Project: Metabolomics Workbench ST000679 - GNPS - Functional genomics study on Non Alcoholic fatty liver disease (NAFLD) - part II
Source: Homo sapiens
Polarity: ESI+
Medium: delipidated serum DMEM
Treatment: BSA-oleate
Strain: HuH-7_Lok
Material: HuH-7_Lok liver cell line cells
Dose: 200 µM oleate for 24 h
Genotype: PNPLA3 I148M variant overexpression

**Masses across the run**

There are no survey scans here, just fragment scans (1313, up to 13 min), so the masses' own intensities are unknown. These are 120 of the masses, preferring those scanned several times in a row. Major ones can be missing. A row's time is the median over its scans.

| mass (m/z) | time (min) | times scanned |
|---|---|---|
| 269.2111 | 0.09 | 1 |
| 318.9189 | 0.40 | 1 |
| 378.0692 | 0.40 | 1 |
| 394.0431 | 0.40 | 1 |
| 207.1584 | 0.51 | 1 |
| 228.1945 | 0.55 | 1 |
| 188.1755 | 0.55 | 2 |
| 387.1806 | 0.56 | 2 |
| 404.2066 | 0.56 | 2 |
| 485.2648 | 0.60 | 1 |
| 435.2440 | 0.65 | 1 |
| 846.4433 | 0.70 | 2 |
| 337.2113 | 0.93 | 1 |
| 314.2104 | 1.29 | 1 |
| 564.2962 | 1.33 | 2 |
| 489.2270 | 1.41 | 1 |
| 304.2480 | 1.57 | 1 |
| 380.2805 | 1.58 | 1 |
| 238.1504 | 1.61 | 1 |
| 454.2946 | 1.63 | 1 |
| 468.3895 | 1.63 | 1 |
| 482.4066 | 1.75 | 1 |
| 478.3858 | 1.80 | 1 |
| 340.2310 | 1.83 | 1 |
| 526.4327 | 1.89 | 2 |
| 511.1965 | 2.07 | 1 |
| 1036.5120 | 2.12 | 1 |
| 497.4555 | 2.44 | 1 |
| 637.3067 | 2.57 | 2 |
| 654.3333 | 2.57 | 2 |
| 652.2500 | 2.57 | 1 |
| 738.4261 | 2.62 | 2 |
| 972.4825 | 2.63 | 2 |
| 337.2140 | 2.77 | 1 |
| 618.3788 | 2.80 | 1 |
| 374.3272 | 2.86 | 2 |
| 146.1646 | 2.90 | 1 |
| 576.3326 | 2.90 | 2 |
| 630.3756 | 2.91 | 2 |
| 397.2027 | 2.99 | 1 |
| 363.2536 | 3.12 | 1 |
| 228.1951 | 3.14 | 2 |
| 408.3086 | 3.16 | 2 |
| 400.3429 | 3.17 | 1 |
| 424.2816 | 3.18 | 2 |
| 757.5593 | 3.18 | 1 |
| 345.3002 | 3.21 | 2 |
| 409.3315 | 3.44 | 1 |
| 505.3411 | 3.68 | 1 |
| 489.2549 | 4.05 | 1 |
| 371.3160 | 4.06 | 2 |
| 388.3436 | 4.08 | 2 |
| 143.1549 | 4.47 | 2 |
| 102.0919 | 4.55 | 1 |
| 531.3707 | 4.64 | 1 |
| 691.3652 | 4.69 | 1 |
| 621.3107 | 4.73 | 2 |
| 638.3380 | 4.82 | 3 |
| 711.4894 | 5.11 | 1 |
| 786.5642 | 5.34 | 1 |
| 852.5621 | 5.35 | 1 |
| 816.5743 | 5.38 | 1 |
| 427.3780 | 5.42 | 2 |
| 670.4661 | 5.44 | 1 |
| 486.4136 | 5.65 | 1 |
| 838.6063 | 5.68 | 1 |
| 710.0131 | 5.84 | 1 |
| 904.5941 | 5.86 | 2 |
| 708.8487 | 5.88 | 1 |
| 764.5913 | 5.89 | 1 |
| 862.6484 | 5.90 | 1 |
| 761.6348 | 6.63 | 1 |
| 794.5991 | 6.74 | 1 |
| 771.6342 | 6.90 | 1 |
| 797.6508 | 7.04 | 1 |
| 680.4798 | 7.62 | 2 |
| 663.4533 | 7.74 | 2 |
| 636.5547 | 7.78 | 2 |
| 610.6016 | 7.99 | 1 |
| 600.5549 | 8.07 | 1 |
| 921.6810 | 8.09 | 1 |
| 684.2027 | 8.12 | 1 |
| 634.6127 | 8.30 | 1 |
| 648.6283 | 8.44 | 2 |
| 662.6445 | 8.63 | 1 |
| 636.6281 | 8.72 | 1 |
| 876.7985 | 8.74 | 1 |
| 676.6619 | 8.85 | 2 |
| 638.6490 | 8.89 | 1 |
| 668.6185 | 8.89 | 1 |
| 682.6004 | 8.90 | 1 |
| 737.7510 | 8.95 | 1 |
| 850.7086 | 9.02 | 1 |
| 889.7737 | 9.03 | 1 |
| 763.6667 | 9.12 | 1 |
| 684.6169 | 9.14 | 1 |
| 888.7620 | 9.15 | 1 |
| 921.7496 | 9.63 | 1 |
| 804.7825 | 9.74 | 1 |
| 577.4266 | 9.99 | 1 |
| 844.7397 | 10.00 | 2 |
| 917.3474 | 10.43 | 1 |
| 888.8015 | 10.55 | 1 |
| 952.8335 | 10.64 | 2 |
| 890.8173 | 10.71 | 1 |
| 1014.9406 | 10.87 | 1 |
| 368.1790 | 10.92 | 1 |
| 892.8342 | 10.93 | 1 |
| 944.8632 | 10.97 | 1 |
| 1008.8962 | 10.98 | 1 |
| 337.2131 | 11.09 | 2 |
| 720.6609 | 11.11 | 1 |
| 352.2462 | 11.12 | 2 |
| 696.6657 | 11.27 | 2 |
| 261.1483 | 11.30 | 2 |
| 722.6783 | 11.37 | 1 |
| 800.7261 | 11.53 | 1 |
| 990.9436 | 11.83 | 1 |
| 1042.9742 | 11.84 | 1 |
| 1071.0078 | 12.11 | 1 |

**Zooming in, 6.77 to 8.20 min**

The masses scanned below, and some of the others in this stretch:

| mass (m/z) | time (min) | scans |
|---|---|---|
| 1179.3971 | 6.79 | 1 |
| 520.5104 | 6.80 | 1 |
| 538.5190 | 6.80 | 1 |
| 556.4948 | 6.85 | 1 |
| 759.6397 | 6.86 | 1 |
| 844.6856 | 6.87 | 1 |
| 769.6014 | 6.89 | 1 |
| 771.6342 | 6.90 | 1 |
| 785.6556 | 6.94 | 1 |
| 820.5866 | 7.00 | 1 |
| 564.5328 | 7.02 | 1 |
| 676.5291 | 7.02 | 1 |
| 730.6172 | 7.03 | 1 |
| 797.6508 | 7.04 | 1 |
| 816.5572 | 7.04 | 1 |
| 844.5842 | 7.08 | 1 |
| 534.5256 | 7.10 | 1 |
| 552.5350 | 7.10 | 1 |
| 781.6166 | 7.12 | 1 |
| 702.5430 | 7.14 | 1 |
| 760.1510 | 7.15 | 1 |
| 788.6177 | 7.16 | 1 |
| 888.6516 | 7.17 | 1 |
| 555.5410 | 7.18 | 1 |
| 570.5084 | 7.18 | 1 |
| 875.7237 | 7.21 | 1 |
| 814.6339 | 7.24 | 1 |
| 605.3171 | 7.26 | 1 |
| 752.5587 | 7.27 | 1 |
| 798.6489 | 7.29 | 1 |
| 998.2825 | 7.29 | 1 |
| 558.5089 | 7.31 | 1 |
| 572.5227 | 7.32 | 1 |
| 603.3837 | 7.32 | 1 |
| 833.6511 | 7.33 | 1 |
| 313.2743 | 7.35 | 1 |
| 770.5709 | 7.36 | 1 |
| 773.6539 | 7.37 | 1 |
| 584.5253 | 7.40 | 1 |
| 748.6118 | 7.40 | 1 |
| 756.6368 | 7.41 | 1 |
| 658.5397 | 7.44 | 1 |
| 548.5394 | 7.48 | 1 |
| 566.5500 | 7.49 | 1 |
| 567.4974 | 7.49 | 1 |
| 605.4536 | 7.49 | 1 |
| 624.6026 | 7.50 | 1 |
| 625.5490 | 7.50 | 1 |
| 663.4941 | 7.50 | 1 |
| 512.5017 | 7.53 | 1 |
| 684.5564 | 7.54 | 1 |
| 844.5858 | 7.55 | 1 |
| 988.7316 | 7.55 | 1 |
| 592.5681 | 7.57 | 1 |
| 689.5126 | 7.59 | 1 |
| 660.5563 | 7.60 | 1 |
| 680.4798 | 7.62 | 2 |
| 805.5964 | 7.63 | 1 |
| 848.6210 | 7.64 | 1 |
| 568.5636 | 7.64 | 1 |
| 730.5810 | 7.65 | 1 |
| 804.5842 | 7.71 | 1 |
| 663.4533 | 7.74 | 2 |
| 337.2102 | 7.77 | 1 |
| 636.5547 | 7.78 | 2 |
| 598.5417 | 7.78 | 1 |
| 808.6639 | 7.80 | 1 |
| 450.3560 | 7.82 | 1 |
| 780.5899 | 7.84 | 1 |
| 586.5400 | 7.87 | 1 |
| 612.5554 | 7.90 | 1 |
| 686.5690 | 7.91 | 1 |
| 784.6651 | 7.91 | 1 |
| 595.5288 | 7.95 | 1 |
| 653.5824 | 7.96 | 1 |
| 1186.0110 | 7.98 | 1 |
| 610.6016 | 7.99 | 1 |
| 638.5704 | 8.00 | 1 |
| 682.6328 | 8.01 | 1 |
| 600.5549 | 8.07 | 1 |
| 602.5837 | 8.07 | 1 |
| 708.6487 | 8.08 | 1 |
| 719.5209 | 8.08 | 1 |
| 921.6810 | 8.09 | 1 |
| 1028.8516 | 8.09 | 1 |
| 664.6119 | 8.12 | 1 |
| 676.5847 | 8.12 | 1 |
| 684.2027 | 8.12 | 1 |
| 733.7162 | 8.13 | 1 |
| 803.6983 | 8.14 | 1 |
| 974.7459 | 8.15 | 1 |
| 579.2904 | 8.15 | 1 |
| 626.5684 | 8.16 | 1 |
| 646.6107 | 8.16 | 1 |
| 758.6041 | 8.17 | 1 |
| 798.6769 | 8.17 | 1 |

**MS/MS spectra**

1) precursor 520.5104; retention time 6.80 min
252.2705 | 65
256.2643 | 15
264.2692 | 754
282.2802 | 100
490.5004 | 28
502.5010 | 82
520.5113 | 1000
Composition C34H66NO2+; not identified further. Confidence 1.00.
Assigned peaks:
- 252.2705 C17H34N+
- 264.2692 C18H34N+
- 282.2802 C18H36NO+
- 502.5010 C34H64NO+
- 520.5113 C34H66NO2+ precursor

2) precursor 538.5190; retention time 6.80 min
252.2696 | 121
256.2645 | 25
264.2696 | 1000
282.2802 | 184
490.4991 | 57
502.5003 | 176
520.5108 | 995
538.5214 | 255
[M+H]+ of Cer 18:1;O2/16:0, C34H67NO3 (rule-based lipid annotation).
Assigned peaks:
- 252.2696 C17H34N+
- 264.2696 C18H34N+
- 282.2802 C18H36NO+
- 490.4991 C33H64NO+
- 502.5003 C34H64NO+
- 520.5108 C34H66NO2+
- 538.5214 C34H68NO3+ precursor

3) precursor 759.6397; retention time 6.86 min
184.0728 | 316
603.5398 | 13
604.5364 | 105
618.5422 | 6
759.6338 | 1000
Ion C43H88N2O6P+, likely [M+H]+ of C43H87N2O6P; structure open. Confidence 0.97.
Assigned peaks:
- 184.0728 C5H15NO4P+
- 759.6338 C43H88N2O6P+ precursor

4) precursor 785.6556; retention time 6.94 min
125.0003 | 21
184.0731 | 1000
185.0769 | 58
[M+H]+ of SM 40:2;O2, C45H89N2O6P. Confidence 0.92.
Assigned peaks:
- 184.0731 C5H15NO4P+

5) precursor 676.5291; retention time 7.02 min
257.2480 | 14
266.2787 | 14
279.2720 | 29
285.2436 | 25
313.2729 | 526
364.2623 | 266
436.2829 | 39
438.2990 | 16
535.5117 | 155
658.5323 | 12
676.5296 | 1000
Tentative: PE O-32:1 (C37H74NO7P, [M+H]+).
Assigned peaks:
- 257.2480 C16H33O2+
- 285.2436 C17H33O3+
- 313.2729 C19H37O3+
- 438.2990 C21H45NO6P+
- 676.5296 C37H75NO7P+ precursor

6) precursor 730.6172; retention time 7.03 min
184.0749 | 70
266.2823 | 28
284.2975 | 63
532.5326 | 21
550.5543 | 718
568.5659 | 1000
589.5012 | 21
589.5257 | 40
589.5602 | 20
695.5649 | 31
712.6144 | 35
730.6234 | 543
Probably HexCer 36:0;O2, C42H83NO8, as [M+H]+. Confidence 0.81.
Assigned peaks:
- 184.0749 C12H10NO+
- 550.5543 C36H72NO2+
- 568.5659 C36H74NO3+
- 730.6234 C42H84NO8+ precursor

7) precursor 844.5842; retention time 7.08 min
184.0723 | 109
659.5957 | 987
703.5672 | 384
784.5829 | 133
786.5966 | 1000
Ion formula probably C49H83NO8P+. Confidence 0.82.
Assigned peaks:
- 184.0723 C5H15NO4P+
- 659.5957 C43H79O4+
- 703.5672 C47H75O4+

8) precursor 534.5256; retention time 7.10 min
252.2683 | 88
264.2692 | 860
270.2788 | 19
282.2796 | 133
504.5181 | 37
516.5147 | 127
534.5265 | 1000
Composition C35H68NO2+; not identified further. Confidence 1.00. Likely class: Sphingolipids.
Assigned peaks:
- 252.2683 C17H34N+
- 264.2692 C18H34N+
- 282.2796 C18H36NO+
- 516.5147 C35H66NO+
- 534.5265 C35H68NO2+ precursor

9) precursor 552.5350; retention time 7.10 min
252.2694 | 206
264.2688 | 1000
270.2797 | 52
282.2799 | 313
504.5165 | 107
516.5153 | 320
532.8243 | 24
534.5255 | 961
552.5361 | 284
Level 3: Cer 18:1;O2/17:0 | C35H69NO3 | [M+H]+. Double-bond positions are not determined.
Assigned peaks:
- 252.2694 C17H34N+
- 264.2688 C18H34N+
- 270.2797 C17H36NO+
- 282.2799 C18H36NO+
- 504.5165 C34H66NO+
- 516.5153 C35H66NO+
- 534.5255 C35H68NO2+
- 552.5361 C35H70NO3+ precursor

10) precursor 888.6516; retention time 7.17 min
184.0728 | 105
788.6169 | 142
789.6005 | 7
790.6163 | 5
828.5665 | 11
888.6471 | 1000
Fragments are those of a phosphatidylcholine. Mass fits PC 44:7, C52H90NO8P, as [M+H]+. Sum composition; the individual chains are not resolved.
Assigned peaks:
- 184.0728 C5H15NO4P+
- 888.6471 C52H91NO8P+ precursor

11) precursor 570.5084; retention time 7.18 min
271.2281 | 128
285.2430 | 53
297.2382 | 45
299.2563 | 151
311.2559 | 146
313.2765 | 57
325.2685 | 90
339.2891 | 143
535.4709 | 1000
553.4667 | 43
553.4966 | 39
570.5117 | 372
Ion C34H68NO5+, likely [M+NH4]+ of C34H64O5; structure open. Confidence 0.98. Likely class: Glycerolipids.
Assigned peaks:
- 271.2281 C16H31O3+
- 285.2430 C17H33O3+
- 299.2563 C18H35O3+
- 311.2559 C19H35O3+
- 339.2891 C21H39O3+
- 535.4709 C34H63O4+
- 570.5117 C34H68NO5+ precursor

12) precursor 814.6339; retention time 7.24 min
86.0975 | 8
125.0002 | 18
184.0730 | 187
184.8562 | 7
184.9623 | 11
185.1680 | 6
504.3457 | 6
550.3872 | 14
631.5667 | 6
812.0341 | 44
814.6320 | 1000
Lipid: PC 38:2 (C46H88NO8P, [M+H]+). Only the total of carbons and double bonds is known.
Assigned peaks:
- 86.0975 C5H12N+
- 125.0002 C2H6O4P+
- 184.0730 C5H15NO4P+
- 550.3872 C28H57NO7P+
- 814.6320 C46H89NO8P+ precursor

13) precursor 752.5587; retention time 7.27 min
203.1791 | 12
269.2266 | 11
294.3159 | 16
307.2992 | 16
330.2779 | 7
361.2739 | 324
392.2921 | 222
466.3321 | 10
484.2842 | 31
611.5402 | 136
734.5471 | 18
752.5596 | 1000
[M+H]+ of PE O-38:5, C43H78NO7P. Confidence 0.99.
Assigned peaks:
- 294.3159 C20H40N+
- 307.2992 C21H39O+
- 361.2739 C23H37O3+
- 484.2842 C25H43NO6P+
- 611.5402 C41H71O3+
- 734.5471 C43H77NO6P+
- 752.5596 C43H79NO7P+ precursor

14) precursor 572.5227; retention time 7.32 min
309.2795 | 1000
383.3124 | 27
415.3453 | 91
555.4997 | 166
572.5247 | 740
Ion C34H70NO5+, likely [M+NH4]+ of C34H66O5; structure open. Confidence 0.98.
Assigned peaks:
- 309.2795 C20H37O2+
- 555.4997 C34H67O5+
- 572.5247 C34H70NO5+ precursor
Chance of each structure for C34H66O5 [M+NH4]+:
- CCCCCCCCC=CCCCCCCCC(=O)OCCOCCOCCOCCCCCCCCCC (in silico): 20%
- other: 80%

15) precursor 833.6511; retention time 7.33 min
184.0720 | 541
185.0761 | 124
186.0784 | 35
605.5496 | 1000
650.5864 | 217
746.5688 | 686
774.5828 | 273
Ion formula probably C47H91N2NaO6P+. Confidence 0.86.
Assigned peaks:
- 774.5828 C44H82NNaO6P+

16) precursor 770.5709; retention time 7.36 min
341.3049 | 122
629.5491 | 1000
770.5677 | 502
Composition C43H81NO8P+; not identified further. Confidence 0.99. Likely class: Glycerophospholipids.
Assigned peaks:
- 341.3049 C21H41O3+
- 629.5491 C41H73O4+
- 770.5677 C43H81NO8P+ precursor

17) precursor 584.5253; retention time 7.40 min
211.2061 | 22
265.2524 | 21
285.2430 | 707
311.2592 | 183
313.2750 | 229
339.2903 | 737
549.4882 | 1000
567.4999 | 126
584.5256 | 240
The fragments point to diacylglycerol: DG 14:0_18:1, C35H66O5, [M+NH4]+.
Assigned peaks:
- 285.2430 C17H33O3+
- 311.2592 C19H35O3+
- 313.2750 C19H37O3+
- 339.2903 C21H39O3+
- 549.4882 C35H65O4+
- 567.4999 C35H67O5+
- 584.5256 C35H70NO5+ precursor

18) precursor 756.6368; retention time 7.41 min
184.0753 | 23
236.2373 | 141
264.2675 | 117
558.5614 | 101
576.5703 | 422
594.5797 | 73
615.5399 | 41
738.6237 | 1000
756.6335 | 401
Ion C44H86NO8+, likely [M+H]+ of C44H85NO8; structure open. Confidence 0.99. Likely class: Sphingolipids.
Assigned peaks:
- 236.2373 C16H30N+
- 264.2675 C18H34N+
- 558.5614 C38H72NO+
- 576.5703 C38H74NO2+
- 594.5797 C38H76NO3+
- 738.6237 C44H84NO7+
- 756.6335 C44H86NO8+ precursor

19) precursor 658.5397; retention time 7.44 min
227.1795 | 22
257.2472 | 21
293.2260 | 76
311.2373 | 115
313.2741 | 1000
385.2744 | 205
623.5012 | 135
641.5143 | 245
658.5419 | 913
[M+NH4]+ of DG 16:0_22:6, C41H68O5 (rule-based lipid annotation).
Assigned peaks:
- 293.2260 C22H29+
- 311.2373 C22H31O+
- 313.2741 C19H37O3+
- 385.2744 C25H37O3+
- 623.5012 C41H67O4+
- 641.5143 C41H69O5+
- 658.5419 C41H72NO5+ precursor

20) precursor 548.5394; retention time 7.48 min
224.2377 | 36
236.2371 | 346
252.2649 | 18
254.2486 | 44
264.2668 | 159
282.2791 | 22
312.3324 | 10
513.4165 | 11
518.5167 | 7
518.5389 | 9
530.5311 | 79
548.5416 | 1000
Composition C36H70NO2+; not identified further. This ion alone may not settle the call. Confidence 0.98.
Assigned peaks:
- 224.2377 C15H30N+
- 236.2371 C16H30N+
- 254.2486 C16H32NO+
- 264.2668 C18H34N+
- 282.2791 C18H36NO+
- 530.5311 C36H68NO+
- 548.5416 C36H70NO2+ precursor

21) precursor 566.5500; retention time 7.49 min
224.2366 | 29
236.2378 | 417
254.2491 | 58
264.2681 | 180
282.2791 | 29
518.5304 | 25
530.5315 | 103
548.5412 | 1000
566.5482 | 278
Ion C36H72NO3+, likely [M+H]+ of C36H71NO3; structure open. Confidence 0.99. Likely class: Sphingolipids.
Assigned peaks:
- 236.2378 C16H30N+
- 254.2491 C16H32NO+
- 264.2681 C18H34N+
- 530.5315 C36H68NO+
- 548.5412 C36H70NO2+
- 566.5482 C36H72NO3+ precursor

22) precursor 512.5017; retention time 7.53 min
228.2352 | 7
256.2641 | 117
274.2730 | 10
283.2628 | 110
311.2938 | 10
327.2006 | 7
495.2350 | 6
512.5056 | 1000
Composition C32H66NO3+; not identified further. Confidence 0.99.
Assigned peaks:
- 256.2641 C16H34NO+
- 274.2730 C16H36NO2+
- 283.2628 C18H35O2+
- 311.2938 C20H39O2+
- 512.5056 C32H66NO3+ precursor

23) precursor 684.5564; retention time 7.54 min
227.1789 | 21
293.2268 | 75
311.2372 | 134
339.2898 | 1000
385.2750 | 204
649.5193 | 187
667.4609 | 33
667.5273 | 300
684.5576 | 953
The fragments point to diacylglycerol: DG 18:1_22:6, C43H70O5, [M+NH4]+.
Assigned peaks:
- 293.2268 C22H29+
- 311.2372 C22H31O+
- 339.2898 C21H39O3+
- 385.2750 C25H37O3+
- 649.5193 C43H69O4+
- 667.5273 C43H71O5+
- 684.5576 C43H74NO5+ precursor

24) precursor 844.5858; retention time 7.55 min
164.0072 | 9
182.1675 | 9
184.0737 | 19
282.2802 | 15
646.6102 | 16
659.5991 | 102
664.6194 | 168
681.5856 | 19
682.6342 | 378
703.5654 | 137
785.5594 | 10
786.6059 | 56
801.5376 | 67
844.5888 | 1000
Ion formula probably C49H83NO8P+. Confidence 0.64.
Assigned peaks:
- 184.0737 C5H15NO4P+
- 659.5991 C43H79O4+
- 664.6194 C46H80O2+•
- 703.5654 C47H75O4+
- 801.5376 C47H78O8P+
- 844.5888 C49H83NO8P+ precursor

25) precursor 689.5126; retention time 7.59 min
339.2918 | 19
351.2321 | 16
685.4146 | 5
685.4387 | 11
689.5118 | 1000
Appears at about the same time as scan 23, and together they fit one molecule, C43H70O5, as [M+NH4]+ there and [M+Na]+ here. So this ion is probably C43H70NaO5+.
Assigned peaks:
- 339.2918 C21H39O3+
- 351.2321 C24H31O2+
- 689.5118 C43H70NaO5+ precursor

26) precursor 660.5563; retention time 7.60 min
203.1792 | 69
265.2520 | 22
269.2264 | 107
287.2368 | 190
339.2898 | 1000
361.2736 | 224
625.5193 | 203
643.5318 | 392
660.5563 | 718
Level 3: DG 18:1_20:4 | C41H70O5 | [M+NH4]+. Double-bond positions are not determined.
Assigned peaks:
- 203.1792 C15H23+
- 269.2264 C20H29+
- 287.2368 C20H31O+
- 339.2898 C21H39O3+
- 361.2736 C23H37O3+
- 625.5193 C41H69O4+
- 643.5318 C41H71O5+
- 660.5563 C41H74NO5+ precursor

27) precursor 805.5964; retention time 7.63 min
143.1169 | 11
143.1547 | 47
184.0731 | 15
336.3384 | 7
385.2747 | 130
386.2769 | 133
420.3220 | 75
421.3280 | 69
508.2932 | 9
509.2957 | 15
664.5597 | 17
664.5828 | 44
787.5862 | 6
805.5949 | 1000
Ion formula probably C47H83NO7P+. Confidence 0.84. Likely class: Glycerophospholipids. What was isolated is the M+1 isotope of that ion.

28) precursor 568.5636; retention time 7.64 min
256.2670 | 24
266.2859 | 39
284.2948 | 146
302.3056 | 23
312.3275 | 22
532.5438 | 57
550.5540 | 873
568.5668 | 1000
Cer 36:0;O2, C36H73NO3, [M+H]+ (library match).
Assigned peaks:
- 266.2859 C18H36N+
- 284.2948 C18H38NO+
- 302.3056 C18H40NO2+
- 532.5438 C36H70NO+
- 550.5540 C36H72NO2+
- 568.5668 C36H74NO3+ precursor

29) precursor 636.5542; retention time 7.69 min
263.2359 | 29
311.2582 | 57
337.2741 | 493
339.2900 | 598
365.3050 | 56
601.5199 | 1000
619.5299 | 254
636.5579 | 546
The fragments point to diacylglycerol: DG 18:1_18:2, C39H70O5, [M+NH4]+.
Assigned peaks:
- 311.2582 C19H35O3+
- 337.2741 C21H37O3+
- 339.2900 C21H39O3+
- 365.3050 C23H41O3+
- 601.5199 C39H69O4+
- 619.5299 C39H71O5+
- 636.5579 C39H74NO5+ precursor

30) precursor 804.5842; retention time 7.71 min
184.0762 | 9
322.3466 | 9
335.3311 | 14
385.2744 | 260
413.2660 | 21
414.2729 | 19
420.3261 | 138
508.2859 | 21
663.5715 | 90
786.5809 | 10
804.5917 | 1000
Probably PE O-42:7, C47H82NO7P, as [M+H]+. Confidence 0.74.
Assigned peaks:
- 335.3311 C23H43O+
- 385.2744 C25H37O3+
- 508.2859 C27H43NO6P+
- 663.5715 C45H75O3+
- 804.5917 C47H83NO7P+ precursor

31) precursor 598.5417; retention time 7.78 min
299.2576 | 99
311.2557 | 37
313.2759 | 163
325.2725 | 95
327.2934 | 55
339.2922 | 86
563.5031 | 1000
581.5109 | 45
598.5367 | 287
Ion C36H72NO5+, likely [M+NH4]+ of C36H68O5; structure open. Confidence 1.00. Likely class: Glycerolipids.
Assigned peaks:
- 299.2576 C18H35O3+
- 325.2725 C20H37O3+
- 563.5031 C36H67O4+
- 581.5109 C36H69O5+
- 598.5367 C36H72NO5+ precursor

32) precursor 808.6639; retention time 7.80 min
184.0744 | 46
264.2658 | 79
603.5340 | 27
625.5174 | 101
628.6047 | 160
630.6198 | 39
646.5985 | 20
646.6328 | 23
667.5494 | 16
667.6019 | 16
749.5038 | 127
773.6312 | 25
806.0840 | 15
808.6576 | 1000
The fragments point to hexosylceramide: HexCer 18:1;O2/24:2, C48H89NO8, [M+H]+. Double-bond positions are not determined.
Assigned peaks:
- 603.5340 C39H71O4+
- 628.6047 C42H78NO2+
- 630.6198 C42H80NO2+
- 646.5985 C38H80NO6+
- 646.6328 C46H80N+
- 667.5494 C40H75O7+
- 667.6019 C45H79O3+
- 773.6312 C48H85O7+
- 808.6576 C48H90NO8+ precursor

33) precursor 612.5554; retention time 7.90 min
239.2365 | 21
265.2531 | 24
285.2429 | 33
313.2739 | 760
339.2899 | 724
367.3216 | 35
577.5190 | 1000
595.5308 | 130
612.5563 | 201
Lipid: DG 16:0_18:1 (C37H70O5, [M+NH4]+). Double-bond positions are not determined.
Assigned peaks:
- 313.2739 C19H37O3+
- 339.2899 C21H39O3+
- 577.5190 C37H69O4+
- 595.5308 C37H71O5+
- 612.5563 C37H74NO5+ precursor

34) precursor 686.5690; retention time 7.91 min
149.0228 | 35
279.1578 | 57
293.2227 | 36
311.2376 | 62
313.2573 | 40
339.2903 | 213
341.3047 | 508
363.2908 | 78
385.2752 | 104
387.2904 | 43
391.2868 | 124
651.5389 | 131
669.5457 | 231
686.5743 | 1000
Level 3: DG 40:6 | C43H72O5 | [M+NH4]+.
Assigned peaks:
- 149.0228 C8H5O3+
- 279.1578 C16H23O4+
- 311.2376 C22H31O+
- 339.2903 C21H39O3+
- 341.3047 C21H41O3+
- 363.2908 C23H39O3+
- 385.2752 C25H37O3+
- 387.2904 C25H39O3+
- 391.2868 C24H39O4+
- 651.5389 C43H71O4+
- 669.5457 C43H73O5+
- 686.5743 C43H76NO5+ precursor

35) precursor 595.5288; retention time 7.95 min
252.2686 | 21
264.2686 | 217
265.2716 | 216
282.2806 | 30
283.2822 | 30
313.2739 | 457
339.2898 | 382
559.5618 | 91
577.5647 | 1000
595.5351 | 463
Appears at about the same time as scan 33, and together they fit one molecule, C37H70O5, as [M+NH4]+ there and [M+H]+ here. So this ion is probably C37H71O5+.

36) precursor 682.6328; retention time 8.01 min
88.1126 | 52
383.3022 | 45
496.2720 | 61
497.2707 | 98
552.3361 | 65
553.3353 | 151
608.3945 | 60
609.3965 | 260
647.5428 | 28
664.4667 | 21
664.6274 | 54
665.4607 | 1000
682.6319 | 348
Ion formula probably C42H84NO5+. Some main peaks are unassigned, so the spectrum may be mixed.

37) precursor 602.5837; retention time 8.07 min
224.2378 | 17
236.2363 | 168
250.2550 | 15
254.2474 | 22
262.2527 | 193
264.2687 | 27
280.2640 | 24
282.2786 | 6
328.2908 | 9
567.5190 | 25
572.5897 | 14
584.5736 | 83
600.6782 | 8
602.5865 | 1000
Tentatively the lipid Cer 40:2;O2 (C40H77NO3, [M+H-H2O]+). Confidence 0.63.
Assigned peaks:
- 224.2378 C15H30N+
- 236.2363 C16H30N+
- 254.2474 C16H32NO+
- 262.2527 C18H32N+
- 264.2687 C18H34N+
- 280.2640 C18H34NO+
- 584.5736 C40H74NO+
- 602.5865 C40H76NO2+ precursor

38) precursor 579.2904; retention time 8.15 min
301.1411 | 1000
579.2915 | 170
Ion formula probably C32H44NaO8+. This scan alone may not settle the call. Confidence 0.69.

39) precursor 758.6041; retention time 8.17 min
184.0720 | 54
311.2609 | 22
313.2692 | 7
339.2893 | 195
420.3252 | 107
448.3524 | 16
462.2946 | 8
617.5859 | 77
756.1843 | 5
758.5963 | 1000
Mass differences fit C2H8NO4P to 617.5859. Formula candidates: C43H85NO7P+ 0.76. The first would be C43H84NO7P as [M+H]+. If C43H85NO7P+: fragments: 617.5859 C41H77O3+, 448.3524 C24H51NO4P+, 420.3252 C22H47NO4P+, 339.2893 C21H39O3+, 184.0720 C5H15NO4P+. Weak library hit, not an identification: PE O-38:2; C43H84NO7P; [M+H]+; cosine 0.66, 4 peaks. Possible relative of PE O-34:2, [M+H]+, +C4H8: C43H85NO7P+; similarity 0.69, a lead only.

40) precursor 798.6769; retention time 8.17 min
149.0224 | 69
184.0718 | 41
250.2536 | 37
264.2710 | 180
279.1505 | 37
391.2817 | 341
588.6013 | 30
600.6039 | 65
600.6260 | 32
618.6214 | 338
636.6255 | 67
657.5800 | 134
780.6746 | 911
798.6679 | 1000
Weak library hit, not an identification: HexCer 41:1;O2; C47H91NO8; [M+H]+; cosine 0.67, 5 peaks.

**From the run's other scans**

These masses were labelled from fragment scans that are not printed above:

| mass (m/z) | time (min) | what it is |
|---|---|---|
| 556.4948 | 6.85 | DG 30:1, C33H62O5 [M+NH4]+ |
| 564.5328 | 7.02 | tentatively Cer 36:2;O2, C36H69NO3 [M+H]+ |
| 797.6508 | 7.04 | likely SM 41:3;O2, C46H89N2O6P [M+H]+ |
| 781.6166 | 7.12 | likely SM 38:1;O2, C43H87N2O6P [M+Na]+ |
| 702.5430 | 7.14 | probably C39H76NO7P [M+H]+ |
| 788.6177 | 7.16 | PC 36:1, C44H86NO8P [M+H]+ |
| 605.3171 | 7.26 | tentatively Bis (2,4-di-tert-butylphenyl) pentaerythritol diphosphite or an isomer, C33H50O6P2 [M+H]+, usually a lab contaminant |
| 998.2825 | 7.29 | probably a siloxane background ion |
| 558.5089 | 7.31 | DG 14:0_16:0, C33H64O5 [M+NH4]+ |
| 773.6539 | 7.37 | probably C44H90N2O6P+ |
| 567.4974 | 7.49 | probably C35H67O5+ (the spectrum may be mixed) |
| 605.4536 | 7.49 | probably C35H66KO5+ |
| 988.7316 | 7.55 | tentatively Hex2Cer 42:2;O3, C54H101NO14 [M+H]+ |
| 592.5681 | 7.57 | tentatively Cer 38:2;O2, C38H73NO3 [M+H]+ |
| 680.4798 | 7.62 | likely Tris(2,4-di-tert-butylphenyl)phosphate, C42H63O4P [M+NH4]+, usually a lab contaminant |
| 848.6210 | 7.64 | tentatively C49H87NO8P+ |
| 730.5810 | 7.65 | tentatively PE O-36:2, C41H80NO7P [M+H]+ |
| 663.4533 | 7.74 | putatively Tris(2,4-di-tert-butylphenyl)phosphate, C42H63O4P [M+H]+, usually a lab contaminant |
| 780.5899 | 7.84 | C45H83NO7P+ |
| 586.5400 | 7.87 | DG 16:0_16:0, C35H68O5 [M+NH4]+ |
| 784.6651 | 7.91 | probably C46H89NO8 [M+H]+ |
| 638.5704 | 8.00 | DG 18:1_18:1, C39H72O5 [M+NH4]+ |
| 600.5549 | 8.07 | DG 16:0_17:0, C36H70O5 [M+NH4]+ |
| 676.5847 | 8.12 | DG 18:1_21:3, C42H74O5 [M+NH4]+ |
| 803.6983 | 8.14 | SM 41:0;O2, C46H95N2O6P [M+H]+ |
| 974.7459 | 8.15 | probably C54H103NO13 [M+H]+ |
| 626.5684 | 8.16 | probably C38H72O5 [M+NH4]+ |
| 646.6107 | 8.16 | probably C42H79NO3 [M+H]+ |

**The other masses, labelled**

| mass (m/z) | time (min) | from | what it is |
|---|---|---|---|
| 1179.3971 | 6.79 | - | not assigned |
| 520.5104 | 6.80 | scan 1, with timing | probably [M+H-H2O]+ of the molecule that gives 538.5190 (Cer 18:1;O2/16:0) |
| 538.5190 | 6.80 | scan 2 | Cer 18:1;O2/16:0, C34H67NO3 [M+H]+ |
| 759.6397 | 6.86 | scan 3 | probably C43H87N2O6P [M+H]+ |
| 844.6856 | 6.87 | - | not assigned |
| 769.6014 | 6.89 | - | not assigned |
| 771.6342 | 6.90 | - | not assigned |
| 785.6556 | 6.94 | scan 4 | SM 40:2;O2, C45H89N2O6P [M+H]+ |
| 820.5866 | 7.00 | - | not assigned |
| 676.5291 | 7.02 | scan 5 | tentatively PE O-32:1 or an isomer, C37H74NO7P [M+H]+ |
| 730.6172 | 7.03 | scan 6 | likely HexCer 36:0;O2, C42H83NO8 [M+H]+ |
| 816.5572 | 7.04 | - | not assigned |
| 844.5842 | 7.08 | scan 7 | tentatively C49H83NO8P+ |
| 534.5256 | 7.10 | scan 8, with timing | probably [M+H-H2O]+ of the molecule that gives 552.5350 (Cer 18:1;O2/17:0) |
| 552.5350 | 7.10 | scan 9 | Cer 18:1;O2/17:0, C35H69NO3 [M+H]+ |
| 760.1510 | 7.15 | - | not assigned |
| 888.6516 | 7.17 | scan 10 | PC 44:7, C52H90NO8P [M+H]+ |
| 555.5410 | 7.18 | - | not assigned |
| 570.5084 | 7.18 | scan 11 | probably C34H64O5 [M+NH4]+ |
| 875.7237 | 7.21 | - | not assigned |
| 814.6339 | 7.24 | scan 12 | PC 38:2, C46H88NO8P [M+H]+ |
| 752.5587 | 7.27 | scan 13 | PE O-38:5, C43H78NO7P [M+H]+ |
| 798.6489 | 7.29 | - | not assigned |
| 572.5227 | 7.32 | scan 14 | probably C34H66O5 [M+NH4]+ |
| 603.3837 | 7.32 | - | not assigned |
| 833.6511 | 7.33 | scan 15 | tentatively C47H91N2NaO6P+ |
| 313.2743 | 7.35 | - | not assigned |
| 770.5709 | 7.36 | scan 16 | C43H81NO8P+ |
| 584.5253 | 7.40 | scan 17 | DG 14:0_18:1, C35H66O5 [M+NH4]+ |
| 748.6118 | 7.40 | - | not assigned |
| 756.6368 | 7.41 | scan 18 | probably C44H85NO8 [M+H]+ |
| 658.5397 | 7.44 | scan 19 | DG 16:0_22:6, C41H68O5 [M+NH4]+ |
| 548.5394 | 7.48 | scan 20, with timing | probably [M+H-H2O]+ of the molecule that gives 566.5500 (C36H71NO3) |
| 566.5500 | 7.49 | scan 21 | probably C36H71NO3 [M+H]+ |
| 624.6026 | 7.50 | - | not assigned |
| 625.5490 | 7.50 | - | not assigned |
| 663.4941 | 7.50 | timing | probably [M+Na]+ of the molecule that gives 658.5397 (DG 16:0_22:6) |
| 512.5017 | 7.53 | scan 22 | C32H66NO3+ |
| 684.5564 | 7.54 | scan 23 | DG 18:1_22:6, C43H70O5 [M+NH4]+ |
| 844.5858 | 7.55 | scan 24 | tentatively C49H83NO8P+ |
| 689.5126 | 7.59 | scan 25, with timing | probably [M+Na]+ of the molecule that gives 684.5564 (DG 18:1_22:6) |
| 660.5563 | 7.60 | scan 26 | DG 18:1_20:4, C41H70O5 [M+NH4]+ |
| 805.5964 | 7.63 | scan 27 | perhaps an isotope peak of C47H83NO7P+ |
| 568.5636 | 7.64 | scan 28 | putatively Cer 36:0;O2, C36H73NO3 [M+H]+ |
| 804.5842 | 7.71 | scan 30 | likely PE O-42:7, C47H82NO7P [M+H]+ |
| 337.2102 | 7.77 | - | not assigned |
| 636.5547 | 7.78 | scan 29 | DG 18:1_18:2, C39H70O5 [M+NH4]+ |
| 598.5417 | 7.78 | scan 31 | probably C36H68O5 [M+NH4]+ |
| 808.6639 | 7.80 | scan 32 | HexCer 18:1;O2/24:2, C48H89NO8 [M+H]+ |
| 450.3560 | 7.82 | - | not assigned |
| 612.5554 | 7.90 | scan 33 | DG 16:0_18:1, C37H70O5 [M+NH4]+ |
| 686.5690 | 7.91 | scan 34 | DG 40:6, C43H72O5 [M+NH4]+ |
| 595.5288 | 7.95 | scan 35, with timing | probably [M+H]+ of the molecule that gives 612.5554 (DG 16:0_18:1) |
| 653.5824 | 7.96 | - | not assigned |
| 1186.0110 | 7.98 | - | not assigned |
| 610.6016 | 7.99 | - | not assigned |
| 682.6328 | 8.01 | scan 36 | tentatively C42H84NO5+ (the spectrum may be mixed) |
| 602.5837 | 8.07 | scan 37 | tentatively Cer 40:2;O2, C40H77NO3 [M+H-H2O]+ |
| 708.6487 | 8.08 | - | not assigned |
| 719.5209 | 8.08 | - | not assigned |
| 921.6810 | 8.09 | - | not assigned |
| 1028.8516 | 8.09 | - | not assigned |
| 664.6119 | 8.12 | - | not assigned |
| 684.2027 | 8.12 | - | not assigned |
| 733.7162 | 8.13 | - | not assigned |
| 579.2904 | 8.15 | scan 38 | tentatively C32H44NaO8+ |
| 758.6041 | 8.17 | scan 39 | not assigned |
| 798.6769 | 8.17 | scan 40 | not assigned |

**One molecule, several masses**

- At 6.80 min, 2 masses probably come from one molecule, Cer 18:1;O2/16:0 (C34H67NO3): 538.5190 [M+H]+ and 520.5104 [M+H-H2O]+.
- At 7.10 min, 2 masses probably come from one molecule, Cer 18:1;O2/17:0 (C35H69NO3): 552.5350 [M+H]+ and 534.5256 [M+H-H2O]+.
- At 7.44 min, 2 masses probably come from one molecule, DG 16:0_22:6 (C41H68O5): 658.5397 [M+NH4]+ and 663.4941 [M+Na]+.
- At 7.49 min, 2 masses probably come from one molecule, C36H71NO3: 566.5500 [M+H]+ and 548.5394 [M+H-H2O]+.
- At 7.54 min, 2 masses probably come from one molecule, DG 18:1_22:6 (C43H70O5): 684.5564 [M+NH4]+ and 689.5126 [M+Na]+.
- At 7.90 min, 2 masses probably come from one molecule, DG 16:0_18:1 (C37H70O5): 612.5554 [M+NH4]+ and 595.5288 [M+H]+.